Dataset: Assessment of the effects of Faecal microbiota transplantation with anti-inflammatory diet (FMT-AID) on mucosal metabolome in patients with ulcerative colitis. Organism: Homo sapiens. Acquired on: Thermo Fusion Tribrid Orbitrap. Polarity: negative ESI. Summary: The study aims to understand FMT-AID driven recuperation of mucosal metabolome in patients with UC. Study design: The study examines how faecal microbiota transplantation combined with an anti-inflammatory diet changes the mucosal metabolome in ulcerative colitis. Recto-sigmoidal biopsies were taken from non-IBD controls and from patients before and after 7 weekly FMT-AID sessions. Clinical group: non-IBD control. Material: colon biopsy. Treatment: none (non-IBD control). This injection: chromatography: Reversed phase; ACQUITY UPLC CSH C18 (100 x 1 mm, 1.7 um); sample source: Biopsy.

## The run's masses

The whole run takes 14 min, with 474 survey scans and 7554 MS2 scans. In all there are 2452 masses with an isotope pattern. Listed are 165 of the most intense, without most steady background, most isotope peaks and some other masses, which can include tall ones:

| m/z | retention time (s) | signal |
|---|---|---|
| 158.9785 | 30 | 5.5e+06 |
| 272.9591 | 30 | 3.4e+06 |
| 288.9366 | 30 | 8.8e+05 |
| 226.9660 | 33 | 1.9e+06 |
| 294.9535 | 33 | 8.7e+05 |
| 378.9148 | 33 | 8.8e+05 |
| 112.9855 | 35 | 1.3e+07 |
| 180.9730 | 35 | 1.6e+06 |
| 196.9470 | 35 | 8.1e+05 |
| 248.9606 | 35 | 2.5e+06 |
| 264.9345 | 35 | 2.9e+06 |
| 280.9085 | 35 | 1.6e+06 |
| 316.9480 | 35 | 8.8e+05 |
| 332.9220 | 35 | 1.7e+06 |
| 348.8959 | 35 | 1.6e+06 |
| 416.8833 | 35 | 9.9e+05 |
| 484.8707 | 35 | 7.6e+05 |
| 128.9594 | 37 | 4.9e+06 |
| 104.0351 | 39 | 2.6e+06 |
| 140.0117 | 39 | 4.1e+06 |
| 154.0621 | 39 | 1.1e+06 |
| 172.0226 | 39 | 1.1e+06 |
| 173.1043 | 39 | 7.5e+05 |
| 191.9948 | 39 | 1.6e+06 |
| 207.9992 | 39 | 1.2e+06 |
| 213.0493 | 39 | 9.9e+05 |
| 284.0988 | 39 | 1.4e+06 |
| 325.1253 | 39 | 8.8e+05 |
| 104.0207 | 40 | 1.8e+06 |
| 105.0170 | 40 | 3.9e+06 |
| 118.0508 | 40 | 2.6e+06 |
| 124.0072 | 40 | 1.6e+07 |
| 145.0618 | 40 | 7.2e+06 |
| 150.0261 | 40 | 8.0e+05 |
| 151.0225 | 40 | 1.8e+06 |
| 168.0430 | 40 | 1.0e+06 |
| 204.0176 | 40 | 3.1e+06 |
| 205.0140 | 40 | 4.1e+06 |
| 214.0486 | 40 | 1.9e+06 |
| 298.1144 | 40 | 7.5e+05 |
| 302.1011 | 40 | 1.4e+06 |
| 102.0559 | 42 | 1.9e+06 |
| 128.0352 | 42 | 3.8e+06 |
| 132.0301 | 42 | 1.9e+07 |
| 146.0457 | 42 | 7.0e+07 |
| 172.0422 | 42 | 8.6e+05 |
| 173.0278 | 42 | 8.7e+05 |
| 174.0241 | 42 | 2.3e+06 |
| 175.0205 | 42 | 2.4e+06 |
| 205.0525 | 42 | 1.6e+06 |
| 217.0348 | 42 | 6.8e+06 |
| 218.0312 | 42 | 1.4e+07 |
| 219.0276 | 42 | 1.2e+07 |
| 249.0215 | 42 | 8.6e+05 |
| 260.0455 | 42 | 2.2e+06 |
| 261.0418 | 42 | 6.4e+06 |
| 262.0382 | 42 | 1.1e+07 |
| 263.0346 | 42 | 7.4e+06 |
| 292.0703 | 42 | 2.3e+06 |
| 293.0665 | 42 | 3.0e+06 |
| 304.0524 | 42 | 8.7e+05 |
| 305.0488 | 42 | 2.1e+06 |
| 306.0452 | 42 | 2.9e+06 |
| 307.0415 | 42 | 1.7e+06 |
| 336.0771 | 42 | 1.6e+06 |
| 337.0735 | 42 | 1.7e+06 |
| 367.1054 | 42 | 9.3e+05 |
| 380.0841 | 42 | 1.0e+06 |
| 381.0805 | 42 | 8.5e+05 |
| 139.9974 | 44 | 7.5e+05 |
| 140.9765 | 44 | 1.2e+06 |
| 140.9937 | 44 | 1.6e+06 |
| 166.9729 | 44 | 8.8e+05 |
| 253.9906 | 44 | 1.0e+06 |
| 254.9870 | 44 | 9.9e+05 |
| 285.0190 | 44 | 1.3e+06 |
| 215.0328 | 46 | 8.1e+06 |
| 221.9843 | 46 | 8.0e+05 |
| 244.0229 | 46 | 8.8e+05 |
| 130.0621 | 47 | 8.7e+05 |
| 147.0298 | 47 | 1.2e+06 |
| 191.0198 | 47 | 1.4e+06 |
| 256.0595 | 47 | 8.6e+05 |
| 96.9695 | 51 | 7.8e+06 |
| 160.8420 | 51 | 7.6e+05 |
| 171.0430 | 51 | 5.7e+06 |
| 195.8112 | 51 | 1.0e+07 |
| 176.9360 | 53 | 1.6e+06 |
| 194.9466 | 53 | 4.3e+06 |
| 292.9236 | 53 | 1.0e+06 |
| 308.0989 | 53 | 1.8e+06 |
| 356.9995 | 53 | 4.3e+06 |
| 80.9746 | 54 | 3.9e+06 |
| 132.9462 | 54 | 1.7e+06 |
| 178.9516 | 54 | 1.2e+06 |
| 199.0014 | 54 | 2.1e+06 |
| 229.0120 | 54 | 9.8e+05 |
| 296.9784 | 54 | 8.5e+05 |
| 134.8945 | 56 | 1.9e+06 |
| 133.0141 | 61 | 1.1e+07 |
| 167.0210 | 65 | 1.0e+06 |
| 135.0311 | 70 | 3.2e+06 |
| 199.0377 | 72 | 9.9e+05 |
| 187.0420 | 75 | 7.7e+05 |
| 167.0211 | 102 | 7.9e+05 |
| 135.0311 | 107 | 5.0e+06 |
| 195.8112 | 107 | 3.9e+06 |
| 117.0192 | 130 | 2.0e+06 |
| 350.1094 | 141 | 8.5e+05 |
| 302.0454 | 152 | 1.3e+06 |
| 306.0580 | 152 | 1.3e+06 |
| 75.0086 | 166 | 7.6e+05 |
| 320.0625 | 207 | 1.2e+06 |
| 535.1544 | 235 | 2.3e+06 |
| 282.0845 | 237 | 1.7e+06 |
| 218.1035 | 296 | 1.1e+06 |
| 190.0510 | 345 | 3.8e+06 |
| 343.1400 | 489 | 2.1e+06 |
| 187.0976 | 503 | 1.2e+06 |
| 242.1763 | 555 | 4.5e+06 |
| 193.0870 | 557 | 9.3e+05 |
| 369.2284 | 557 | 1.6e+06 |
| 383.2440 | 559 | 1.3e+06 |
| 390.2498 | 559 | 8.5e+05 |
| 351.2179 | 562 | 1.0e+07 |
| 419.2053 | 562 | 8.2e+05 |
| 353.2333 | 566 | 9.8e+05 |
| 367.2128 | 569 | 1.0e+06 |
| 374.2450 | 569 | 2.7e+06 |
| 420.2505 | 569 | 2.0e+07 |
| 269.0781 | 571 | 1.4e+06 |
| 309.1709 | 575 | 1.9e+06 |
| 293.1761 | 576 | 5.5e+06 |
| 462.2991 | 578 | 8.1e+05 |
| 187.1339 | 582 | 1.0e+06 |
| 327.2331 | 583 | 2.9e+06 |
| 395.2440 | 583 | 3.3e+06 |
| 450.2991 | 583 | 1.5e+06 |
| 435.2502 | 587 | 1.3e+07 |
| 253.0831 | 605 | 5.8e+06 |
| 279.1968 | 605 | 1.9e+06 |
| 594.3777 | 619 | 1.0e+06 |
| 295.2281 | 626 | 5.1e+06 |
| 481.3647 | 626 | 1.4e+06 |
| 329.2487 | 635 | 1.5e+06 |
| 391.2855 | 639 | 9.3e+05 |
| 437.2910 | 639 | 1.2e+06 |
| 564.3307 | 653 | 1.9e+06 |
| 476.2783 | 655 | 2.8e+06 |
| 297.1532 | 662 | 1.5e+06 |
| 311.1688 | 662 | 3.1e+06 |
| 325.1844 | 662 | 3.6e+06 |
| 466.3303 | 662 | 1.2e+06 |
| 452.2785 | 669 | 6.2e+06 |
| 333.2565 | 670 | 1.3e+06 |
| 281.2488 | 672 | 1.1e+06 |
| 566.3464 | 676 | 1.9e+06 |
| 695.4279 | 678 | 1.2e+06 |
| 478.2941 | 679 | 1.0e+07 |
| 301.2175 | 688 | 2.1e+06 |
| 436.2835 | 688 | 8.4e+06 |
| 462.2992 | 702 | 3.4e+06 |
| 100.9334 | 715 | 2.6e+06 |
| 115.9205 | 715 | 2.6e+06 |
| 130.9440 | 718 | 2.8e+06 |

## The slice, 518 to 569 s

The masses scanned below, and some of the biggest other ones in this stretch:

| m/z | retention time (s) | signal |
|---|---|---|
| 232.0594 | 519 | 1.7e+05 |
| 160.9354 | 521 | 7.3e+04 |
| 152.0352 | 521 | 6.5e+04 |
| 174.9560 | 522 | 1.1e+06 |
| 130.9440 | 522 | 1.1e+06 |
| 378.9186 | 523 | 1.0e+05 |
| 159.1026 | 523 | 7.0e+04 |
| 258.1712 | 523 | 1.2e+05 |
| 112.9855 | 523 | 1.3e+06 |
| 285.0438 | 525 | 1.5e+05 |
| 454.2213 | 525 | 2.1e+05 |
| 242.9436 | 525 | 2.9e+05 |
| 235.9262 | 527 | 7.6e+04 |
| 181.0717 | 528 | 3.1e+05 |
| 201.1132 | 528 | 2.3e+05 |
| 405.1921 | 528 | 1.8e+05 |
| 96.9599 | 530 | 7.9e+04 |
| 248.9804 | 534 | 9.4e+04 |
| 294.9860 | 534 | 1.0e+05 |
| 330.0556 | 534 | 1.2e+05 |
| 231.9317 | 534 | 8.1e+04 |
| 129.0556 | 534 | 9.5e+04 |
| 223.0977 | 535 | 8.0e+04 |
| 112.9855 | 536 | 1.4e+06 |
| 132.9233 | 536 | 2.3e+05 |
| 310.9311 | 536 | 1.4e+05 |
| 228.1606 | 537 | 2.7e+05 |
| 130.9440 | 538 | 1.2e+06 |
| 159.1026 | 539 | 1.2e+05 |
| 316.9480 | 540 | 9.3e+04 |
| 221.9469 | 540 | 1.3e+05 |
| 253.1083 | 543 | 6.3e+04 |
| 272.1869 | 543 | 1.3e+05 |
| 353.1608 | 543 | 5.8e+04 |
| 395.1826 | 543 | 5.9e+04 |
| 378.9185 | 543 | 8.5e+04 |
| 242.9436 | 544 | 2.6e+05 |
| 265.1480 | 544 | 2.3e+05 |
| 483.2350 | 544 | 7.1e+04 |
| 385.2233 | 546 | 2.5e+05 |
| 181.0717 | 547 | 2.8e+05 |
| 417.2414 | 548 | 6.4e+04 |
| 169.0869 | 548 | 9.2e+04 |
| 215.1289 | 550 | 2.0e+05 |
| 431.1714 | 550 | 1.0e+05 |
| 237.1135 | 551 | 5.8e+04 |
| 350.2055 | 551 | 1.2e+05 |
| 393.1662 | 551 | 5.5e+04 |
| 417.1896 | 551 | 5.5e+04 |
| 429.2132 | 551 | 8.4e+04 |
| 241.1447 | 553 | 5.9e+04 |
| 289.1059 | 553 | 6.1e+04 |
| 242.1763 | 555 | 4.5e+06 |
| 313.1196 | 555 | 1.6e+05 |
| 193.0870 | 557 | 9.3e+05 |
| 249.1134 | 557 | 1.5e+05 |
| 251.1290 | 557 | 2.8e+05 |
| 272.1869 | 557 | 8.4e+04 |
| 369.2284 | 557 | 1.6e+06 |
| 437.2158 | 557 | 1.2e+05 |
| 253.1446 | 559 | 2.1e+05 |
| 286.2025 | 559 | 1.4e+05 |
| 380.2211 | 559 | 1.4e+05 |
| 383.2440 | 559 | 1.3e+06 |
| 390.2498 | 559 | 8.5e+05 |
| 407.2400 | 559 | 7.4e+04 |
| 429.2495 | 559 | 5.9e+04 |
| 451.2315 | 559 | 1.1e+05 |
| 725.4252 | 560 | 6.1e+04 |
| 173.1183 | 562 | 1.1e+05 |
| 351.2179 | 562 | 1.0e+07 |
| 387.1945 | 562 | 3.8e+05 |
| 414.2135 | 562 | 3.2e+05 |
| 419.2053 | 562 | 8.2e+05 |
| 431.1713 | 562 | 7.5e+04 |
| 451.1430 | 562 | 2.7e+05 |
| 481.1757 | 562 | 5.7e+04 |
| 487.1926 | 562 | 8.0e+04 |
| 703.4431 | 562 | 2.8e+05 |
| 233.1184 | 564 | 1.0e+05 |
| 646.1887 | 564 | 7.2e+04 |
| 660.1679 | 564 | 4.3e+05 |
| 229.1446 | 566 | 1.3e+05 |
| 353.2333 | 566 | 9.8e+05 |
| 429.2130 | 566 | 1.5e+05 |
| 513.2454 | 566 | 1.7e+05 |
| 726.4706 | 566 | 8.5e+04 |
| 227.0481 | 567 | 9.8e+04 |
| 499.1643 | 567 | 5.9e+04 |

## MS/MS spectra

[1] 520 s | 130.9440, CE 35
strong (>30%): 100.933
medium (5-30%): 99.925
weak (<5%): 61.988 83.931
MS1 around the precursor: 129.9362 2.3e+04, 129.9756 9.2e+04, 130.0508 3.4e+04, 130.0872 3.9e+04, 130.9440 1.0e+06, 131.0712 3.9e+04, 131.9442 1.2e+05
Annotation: Reads as inorganic or metal-containing ion.

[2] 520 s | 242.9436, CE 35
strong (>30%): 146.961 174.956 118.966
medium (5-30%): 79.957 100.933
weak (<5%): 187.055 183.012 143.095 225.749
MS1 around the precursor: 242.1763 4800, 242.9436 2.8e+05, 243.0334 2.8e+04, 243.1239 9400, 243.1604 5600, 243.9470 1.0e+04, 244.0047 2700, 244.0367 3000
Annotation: Reads as inorganic or metal-containing ion. A better scan would help confirm this.

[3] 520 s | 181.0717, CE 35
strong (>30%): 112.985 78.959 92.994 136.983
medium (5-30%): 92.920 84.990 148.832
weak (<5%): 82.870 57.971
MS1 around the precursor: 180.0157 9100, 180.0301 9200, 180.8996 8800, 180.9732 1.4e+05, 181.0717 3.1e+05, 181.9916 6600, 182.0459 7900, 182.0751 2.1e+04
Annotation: Best ion formula, uncertain: C6H13O6-. Some main peaks are unassigned, so the spectrum may be mixed.

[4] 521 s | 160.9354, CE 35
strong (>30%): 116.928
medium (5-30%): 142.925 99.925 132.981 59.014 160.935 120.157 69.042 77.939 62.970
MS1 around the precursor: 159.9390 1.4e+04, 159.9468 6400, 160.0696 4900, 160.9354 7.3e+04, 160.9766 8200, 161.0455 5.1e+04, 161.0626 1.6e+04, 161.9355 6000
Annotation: Reads as inorganic or metal-containing ion. The spectrum may be mixed.

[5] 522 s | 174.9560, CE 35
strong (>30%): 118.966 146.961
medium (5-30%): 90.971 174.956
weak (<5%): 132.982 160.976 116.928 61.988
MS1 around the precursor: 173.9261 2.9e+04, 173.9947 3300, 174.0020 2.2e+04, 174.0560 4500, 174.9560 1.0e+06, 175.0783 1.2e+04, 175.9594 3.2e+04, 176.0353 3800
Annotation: Likely calcium adduct ion: CaC3H3O6-.

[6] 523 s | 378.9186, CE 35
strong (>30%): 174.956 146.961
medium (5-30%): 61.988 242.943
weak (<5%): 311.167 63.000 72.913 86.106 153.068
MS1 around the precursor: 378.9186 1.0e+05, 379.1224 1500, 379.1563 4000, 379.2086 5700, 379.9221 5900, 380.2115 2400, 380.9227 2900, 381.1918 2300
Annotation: Reads as inorganic or metal-containing ion.

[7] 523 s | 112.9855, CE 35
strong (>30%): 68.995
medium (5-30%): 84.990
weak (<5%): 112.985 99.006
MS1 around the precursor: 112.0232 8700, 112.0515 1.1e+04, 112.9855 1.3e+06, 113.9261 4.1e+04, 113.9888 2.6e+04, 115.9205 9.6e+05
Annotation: [M-H]- of C2HF3O2, probably Trifluoroacetic acid, O=C(O)C(F)(F)F.
Possible structures for C2HF3O2 [M-H]- (probability):
- Trifluoroacetic acid, O=C(O)C(F)(F)F 0.81
- not listed 0.19
Fragment ions:
- m/z 112.985 C2F3O2- (precursor)
- m/z 84.990 CF3O- (loss of CO)
- m/z 68.995 CF3- (loss of CO2)

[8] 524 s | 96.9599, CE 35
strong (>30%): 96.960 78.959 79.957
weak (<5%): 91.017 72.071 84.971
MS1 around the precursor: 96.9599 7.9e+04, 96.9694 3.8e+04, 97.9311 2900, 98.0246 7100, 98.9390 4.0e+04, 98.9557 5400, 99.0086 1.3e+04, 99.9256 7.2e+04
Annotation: Reads as inorganic or metal-containing ion.

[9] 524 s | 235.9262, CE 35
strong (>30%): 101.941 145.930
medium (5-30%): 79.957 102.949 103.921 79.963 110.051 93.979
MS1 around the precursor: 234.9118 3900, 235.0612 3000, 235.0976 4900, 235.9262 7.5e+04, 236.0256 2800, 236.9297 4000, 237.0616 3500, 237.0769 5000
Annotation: Reads as inorganic or metal-containing ion.

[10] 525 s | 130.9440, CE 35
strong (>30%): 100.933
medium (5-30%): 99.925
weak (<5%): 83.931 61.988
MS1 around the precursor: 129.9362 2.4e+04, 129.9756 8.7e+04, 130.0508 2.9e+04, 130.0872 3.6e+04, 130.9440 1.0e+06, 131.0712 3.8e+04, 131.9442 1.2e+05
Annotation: Reads as inorganic or metal-containing ion.

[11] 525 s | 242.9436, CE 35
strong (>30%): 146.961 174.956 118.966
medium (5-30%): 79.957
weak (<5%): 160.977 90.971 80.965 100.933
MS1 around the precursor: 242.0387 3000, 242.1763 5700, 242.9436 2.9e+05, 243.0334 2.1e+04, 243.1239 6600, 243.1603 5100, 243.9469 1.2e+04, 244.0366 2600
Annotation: Reads as inorganic or metal-containing ion.

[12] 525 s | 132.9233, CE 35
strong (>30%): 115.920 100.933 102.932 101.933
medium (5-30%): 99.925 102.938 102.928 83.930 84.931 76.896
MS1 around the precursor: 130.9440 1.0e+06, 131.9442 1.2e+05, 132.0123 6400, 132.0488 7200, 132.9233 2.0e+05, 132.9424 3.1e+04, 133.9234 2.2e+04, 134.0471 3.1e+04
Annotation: Reads as inorganic or metal-containing ion.

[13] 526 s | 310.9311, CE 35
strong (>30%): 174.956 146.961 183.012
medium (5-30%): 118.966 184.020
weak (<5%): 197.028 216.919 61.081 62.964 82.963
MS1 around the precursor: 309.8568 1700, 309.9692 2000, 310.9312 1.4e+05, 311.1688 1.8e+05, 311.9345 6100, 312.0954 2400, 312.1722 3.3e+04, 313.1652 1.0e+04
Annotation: Reads as inorganic or metal-containing ion. The spectrum may be mixed.

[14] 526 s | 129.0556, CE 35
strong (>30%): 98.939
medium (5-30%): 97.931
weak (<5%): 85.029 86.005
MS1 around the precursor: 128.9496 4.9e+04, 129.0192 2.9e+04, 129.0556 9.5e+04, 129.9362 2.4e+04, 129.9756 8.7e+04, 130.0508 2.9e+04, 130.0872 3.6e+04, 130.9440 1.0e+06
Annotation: Best ion formula, uncertain: C6H9O3-. A better scan would help confirm this. Some main peaks are unassigned, so the spectrum may be mixed. The spectrum may be mixed.

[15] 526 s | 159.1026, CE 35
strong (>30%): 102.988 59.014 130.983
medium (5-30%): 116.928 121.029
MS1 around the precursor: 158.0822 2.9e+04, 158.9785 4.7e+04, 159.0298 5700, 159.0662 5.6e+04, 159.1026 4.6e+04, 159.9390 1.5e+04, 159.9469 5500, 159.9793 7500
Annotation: The ion is C8H15O3-. Some main peaks are unassigned, so the spectrum may be mixed. The spectrum may be mixed.

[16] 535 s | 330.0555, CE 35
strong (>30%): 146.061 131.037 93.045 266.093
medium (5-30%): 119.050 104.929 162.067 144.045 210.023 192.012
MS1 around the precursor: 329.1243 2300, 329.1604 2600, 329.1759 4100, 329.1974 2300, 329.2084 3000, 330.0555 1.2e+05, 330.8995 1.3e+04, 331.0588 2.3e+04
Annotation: [M-H]-, C15H13N3O4S, CN1C(C(O)=Nc2ccccn2)=C(O)c2ccccc2S1(=O)=O, Piroxicam [level 2] Alternative with the same formula: CN1C(C(=O)Nc2ccccn2)C(=O)c2ccccc2S1(=O)=O. Compound class: Organoheterocyclic compounds > Benzothiazines.
Fragment ions:
- m/z 266.093 C15H12N3O2- (loss of O2S)
- m/z 210.023 C9H8NO3S-
- m/z 192.012 C9H6NO2S-
- m/z 162.067 C8H8N3O-
- m/z 146.061 C9H8NO-
- m/z 144.045 C9H6NO-
- m/z 131.037 C8H5NO-•
- m/z 119.050 C8H7O-
- m/z 93.045 C5H5N2-

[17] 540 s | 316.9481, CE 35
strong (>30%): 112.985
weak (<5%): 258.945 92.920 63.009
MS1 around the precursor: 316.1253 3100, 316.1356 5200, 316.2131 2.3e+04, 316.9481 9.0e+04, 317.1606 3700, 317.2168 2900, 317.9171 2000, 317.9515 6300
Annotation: Reads as inorganic or metal-containing ion.

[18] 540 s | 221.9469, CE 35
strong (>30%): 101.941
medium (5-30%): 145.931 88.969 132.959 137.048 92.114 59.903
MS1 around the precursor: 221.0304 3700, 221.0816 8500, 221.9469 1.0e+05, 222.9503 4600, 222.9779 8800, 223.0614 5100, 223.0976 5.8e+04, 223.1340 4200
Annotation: Reads as inorganic or metal-containing ion.

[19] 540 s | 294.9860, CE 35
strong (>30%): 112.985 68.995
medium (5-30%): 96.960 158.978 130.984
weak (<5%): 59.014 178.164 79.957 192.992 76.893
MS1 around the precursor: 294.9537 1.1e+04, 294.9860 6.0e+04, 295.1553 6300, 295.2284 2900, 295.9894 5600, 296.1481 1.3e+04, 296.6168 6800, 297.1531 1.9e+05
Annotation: Reads as inorganic or metal-containing ion.

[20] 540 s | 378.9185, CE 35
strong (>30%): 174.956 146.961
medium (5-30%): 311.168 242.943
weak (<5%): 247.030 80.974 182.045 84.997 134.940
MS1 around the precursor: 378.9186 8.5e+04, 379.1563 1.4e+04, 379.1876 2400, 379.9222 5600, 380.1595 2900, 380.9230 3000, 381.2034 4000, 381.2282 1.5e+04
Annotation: Reads as inorganic or metal-containing ion.

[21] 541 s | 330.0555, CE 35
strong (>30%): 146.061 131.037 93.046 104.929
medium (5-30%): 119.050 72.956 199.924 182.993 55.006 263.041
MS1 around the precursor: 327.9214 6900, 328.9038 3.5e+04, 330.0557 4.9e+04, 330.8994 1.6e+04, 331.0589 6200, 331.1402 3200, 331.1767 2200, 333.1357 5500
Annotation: [M-H]- of C15H13N3O4S, probably Piroxicam, CN1C(C(=O)Nc2ccccn2)=C(O)c2ccccc2S1(=O)=O. Likely class: Benzothiazines.
Possible structures for C15H13N3O4S [M-H]- (probability):
- Piroxicam, CN1C(C(=O)Nc2ccccn2)=C(O)c2ccccc2S1(=O)=O 0.87
- not listed 0.13
Fragment ions:
- m/z 146.061 C9H8NO-
- m/z 131.037 C8H5NO-•
- m/z 119.050 C8H7O-
- m/z 93.046 C5H5N2- (piece *Nc1ccccn1)

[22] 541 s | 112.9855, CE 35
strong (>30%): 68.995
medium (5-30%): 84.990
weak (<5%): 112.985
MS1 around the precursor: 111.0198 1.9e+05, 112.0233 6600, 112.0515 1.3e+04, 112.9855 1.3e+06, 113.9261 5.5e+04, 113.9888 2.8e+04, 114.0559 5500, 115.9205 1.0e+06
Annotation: Tentatively Trifluoroacetic acid, O=C(O)C(F)(F)F (C2HF3O2, [M-H]-). Likely class: Carboxylic acids and derivatives.
Possible structures for C2HF3O2 [M-H]- (probability):
- Trifluoroacetic acid, O=C(O)C(F)(F)F 0.60
- not listed 0.40
Fragment ions:
- m/z 112.985 C2F3O2- (precursor)
- m/z 84.990 CF3O- (loss of CO)
- m/z 68.995 CF3- (loss of CO2)

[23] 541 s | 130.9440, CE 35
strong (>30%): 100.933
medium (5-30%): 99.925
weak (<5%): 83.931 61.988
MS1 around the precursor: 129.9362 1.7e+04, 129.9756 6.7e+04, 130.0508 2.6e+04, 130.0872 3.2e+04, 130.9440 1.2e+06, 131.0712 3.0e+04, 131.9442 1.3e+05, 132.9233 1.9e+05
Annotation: Reads as inorganic or metal-containing ion.

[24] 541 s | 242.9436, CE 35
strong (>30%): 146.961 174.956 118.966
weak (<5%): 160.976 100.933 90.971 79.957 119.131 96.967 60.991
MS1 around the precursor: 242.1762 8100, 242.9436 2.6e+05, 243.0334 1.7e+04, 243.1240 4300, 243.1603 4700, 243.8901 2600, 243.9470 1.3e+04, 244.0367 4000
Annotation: Reads as inorganic or metal-containing ion.

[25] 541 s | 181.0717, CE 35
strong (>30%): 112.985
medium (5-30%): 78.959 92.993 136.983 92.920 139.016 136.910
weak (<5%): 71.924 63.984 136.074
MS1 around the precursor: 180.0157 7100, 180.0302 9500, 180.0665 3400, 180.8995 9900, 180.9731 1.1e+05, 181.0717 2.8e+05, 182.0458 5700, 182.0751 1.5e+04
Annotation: Best ion formula, uncertain: C6H13O6-. Some main peaks are unassigned, so the spectrum may be mixed.

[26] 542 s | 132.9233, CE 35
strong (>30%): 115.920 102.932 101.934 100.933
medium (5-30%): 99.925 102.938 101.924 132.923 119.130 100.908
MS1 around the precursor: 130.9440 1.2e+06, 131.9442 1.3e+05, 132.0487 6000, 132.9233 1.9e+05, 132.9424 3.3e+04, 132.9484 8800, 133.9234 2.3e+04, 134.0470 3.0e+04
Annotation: Reads as inorganic or metal-containing ion.

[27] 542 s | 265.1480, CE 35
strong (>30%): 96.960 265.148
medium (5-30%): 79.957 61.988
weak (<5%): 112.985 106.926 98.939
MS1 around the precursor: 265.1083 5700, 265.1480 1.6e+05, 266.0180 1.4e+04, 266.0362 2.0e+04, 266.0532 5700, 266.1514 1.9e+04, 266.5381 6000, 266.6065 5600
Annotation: Likely Dodecyl sulfate, CCCCCCCCCCCCOS(=O)(=O)O or a close isomer (C12H26O4S, [M-H]-). Likely class: Organic sulfuric acids and derivatives.
Fragment ions:
- m/z 265.148 C12H25O4S- (precursor)
- m/z 96.960 HO4S-

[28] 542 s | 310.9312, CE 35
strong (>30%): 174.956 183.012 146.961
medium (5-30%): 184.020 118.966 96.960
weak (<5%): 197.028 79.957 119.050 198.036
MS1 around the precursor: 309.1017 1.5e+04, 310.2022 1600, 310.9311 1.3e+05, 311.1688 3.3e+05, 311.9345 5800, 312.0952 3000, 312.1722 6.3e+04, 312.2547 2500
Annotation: Reads as inorganic or metal-containing ion. The spectrum may be mixed.

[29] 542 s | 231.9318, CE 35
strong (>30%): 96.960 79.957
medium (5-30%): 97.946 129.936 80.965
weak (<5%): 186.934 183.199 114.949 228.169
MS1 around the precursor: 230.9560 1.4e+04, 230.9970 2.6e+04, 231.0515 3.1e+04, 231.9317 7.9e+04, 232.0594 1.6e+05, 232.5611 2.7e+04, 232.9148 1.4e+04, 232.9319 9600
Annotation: Reads as inorganic or metal-containing ion. The spectrum may be mixed.

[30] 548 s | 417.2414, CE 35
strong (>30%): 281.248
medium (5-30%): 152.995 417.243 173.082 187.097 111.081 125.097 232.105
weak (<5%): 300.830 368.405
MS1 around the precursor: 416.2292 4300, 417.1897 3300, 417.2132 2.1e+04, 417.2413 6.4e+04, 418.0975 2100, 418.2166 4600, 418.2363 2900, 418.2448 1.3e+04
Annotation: Tentatively CPA(18:1(9Z)/0:0), CCCCCCCCC=CCCCCCCCC(=O)OCC1COP(=O)(O)O1 or a related isomer (C21H39O6P, [M-H]-). Likely class: Glycerophospholipids.
Fragment ions:
- m/z 417.243 C21H38O6P- (precursor)
- m/z 281.248 C18H33O2-
- m/z 152.995 C3H6O5P-
- m/z 125.097 C8H13O-
- m/z 111.081 C7H11O-

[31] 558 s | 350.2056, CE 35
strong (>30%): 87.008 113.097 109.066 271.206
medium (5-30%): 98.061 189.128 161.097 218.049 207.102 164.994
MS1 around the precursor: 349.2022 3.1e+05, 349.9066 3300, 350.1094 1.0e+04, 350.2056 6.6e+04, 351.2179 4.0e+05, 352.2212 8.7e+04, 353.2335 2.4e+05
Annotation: The ion is C20H29O5-. The selected precursor is its M+1 isotope peak.

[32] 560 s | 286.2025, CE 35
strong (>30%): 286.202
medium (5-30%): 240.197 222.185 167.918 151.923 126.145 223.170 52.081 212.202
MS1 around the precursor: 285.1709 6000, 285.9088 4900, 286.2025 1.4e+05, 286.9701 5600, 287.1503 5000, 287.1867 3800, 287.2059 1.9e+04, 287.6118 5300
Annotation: The ion is C15H28NO4-.
Fragment ions:
- m/z 286.202 C15H28NO4- (precursor)
- m/z 240.197 C14H26NO2- (loss of CH2O2)
- m/z 223.170 C14H23O2- (loss of CH5NO2)
- m/z 222.185 C14H24NO- (loss of CH2O2 + H2O)
- m/z 212.202 C13H26NO- (loss of C2H2O3)

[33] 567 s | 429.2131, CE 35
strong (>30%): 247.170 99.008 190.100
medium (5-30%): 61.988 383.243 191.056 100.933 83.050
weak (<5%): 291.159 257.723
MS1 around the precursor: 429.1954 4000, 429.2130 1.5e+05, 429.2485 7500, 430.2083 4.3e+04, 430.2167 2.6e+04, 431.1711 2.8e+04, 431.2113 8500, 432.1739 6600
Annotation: Best ion formula, uncertain: C21H33O9-.
Fragment ions:
- m/z 291.159 C17H23O4-
- m/z 247.170 C16H23O2-
- m/z 191.056 C7H11O6-
- m/z 190.100 C12H14O2-•
- m/z 99.008 C4H3O3-
- m/z 83.050 C5H7O-

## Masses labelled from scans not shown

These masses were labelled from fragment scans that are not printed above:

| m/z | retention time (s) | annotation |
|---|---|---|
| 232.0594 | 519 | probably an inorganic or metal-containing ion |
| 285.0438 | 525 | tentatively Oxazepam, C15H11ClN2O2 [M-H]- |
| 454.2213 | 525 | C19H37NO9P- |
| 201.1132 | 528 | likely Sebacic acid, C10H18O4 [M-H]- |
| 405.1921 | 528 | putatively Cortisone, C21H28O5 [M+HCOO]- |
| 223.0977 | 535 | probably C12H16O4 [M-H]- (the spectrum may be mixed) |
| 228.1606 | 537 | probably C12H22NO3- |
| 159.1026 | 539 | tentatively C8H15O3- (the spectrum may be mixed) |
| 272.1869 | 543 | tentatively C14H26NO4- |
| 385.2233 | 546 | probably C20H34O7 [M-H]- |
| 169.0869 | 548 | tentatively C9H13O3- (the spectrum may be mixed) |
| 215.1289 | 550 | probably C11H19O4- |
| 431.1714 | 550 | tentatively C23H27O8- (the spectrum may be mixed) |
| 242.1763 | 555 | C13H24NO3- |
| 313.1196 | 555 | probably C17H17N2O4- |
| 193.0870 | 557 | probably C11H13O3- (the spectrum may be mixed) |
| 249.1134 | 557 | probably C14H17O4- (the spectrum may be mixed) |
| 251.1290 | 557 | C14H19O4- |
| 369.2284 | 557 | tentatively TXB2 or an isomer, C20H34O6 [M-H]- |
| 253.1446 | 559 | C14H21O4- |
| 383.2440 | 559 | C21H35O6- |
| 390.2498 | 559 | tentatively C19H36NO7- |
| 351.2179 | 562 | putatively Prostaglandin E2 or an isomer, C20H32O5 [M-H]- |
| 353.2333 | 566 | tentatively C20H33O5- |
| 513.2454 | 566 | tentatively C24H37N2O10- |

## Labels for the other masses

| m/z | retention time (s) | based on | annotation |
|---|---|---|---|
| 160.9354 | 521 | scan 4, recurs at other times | probably an inorganic or metal-containing ion (perhaps background, or a peak's tail) |
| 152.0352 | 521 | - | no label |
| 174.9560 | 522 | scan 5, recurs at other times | probably a calcium adduct ion (perhaps background, or a peak's tail) |
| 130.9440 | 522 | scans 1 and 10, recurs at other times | probably an inorganic or metal-containing ion (perhaps background, or a peak's tail) |
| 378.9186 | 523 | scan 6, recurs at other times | probably an inorganic or metal-containing ion (perhaps background, or a peak's tail) |
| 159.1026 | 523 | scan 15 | probably C8H15O3- (the spectrum may be mixed) |
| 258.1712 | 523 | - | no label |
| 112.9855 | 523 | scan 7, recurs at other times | likely Trifluoroacetic acid, C2HF3O2 [M-H]-, usually a lab contaminant (perhaps background, or a peak's tail) |
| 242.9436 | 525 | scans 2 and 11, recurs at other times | probably an inorganic or metal-containing ion (perhaps background, or a peak's tail) |
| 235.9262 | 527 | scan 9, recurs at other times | probably an inorganic or metal-containing ion (perhaps background, or a peak's tail) |
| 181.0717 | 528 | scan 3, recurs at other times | tentatively C6H13O6- (the spectrum may be mixed) (perhaps background, or a peak's tail) |
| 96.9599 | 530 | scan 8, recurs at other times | probably an inorganic or metal-containing ion (perhaps background, or a peak's tail) |
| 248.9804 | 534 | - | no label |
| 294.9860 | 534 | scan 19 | probably an inorganic or metal-containing ion |
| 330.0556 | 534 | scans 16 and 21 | putatively Piroxicam or an isomer, C15H13N3O4S [M-H]- |
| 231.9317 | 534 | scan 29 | probably an inorganic or metal-containing ion |
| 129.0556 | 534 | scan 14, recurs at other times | tentatively C6H9O3- (the spectrum may be mixed) (perhaps background, or a peak's tail) |
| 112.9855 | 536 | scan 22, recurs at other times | tentatively Trifluoroacetic acid, C2HF3O2 [M-H]-, usually a lab contaminant (perhaps background, or a peak's tail) |
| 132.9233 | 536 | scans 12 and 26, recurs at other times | probably an inorganic or metal-containing ion (perhaps background, or a peak's tail) |
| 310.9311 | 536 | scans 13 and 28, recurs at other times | probably an inorganic or metal-containing ion (perhaps background, or a peak's tail) |
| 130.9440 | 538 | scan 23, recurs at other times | probably an inorganic or metal-containing ion (perhaps background, or a peak's tail) |
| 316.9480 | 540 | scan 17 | probably an inorganic or metal-containing ion |
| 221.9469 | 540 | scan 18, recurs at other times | probably an inorganic or metal-containing ion (perhaps background, or a peak's tail) |
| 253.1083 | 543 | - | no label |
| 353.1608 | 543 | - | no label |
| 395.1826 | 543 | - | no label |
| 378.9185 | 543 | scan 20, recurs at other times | probably an inorganic or metal-containing ion (perhaps background, or a peak's tail) |
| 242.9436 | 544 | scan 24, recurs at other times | probably an inorganic or metal-containing ion (perhaps background, or a peak's tail) |
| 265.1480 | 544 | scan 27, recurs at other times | likely Dodecyl sulfate or an isomer, C12H26O4S [M-H]-, usually a lab contaminant (perhaps background, or a peak's tail) |
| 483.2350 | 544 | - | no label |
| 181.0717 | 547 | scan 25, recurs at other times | tentatively C6H13O6- (the spectrum may be mixed) (perhaps background, or a peak's tail) |
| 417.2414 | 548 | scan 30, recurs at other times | tentatively CPA(18:1(9Z)/0:0) or an isomer, C21H39O6P [M-H]- (perhaps background, or a peak's tail) |
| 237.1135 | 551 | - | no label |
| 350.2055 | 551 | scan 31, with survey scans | probably an isotope peak of 349.2022 |
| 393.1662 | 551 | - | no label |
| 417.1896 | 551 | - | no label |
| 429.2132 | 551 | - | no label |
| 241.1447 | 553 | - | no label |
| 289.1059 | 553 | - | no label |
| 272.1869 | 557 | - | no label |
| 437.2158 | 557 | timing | probably [M-H+HCOONa]- of the molecule that gives 369.2284 (tentatively TXB2 or an isomer) |
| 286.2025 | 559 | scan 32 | C15H28NO4- |
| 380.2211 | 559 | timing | probably [M+Cl]- of the molecule that gives 390.2498 (tentatively C18H35NO5) |
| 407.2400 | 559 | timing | probably [M+NO3]- of the molecule that gives 390.2498 (tentatively C18H35NO5) |
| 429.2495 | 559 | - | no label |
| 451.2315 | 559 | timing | probably [M-H+CH3COONa]- of the molecule that gives 369.2284 (tentatively TXB2 or an isomer) |
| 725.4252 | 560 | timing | probably [2M+Na-2H]- of the molecule that gives 351.2179 (putatively Prostaglandin E2 or an isomer) |
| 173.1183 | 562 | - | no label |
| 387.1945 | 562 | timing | probably [M+Cl]- of the molecule that gives 351.2179 (putatively Prostaglandin E2 or an isomer) |
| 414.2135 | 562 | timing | probably [M+NO3]- of the molecule that gives 351.2179 (putatively Prostaglandin E2 or an isomer) |
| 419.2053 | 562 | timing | probably [M-H+HCOONa]- of the molecule that gives 351.2179 (putatively Prostaglandin E2 or an isomer) |
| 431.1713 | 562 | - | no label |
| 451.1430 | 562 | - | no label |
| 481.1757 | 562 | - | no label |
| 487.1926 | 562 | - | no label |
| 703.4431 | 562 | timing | probably [2M-H]- of the molecule that gives 351.2179 (putatively Prostaglandin E2 or an isomer) |
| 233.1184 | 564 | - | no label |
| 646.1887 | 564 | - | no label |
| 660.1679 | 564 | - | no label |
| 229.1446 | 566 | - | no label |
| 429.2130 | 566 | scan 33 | tentatively C21H33O9- |
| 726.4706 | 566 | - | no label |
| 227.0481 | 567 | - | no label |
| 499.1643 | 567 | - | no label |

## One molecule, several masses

- At 557 s, 3 masses probably come from one molecule, tentatively TXB2 or an isomer (C20H34O6): 369.2284 [M-H]-, 437.2158 [M-H+HCOONa]- and 451.2315 [M-H+CH3COONa]-.
- At 559 s, 3 masses probably come from one molecule, C18H35NO5: 390.2498 [M+HCOO]-, 380.2211 [M+Cl]- and 407.2400 [M+NO3]-.
- At 562 s, 6 masses probably come from one molecule, putatively Prostaglandin E2 or an isomer (C20H32O5): 351.2179 [M-H]-, 387.1945 [M+Cl]-, 414.2135 [M+NO3]-, 419.2053 [M-H+HCOONa]-, 703.4431 [2M-H]- and 725.4252 [2M+Na-2H]-.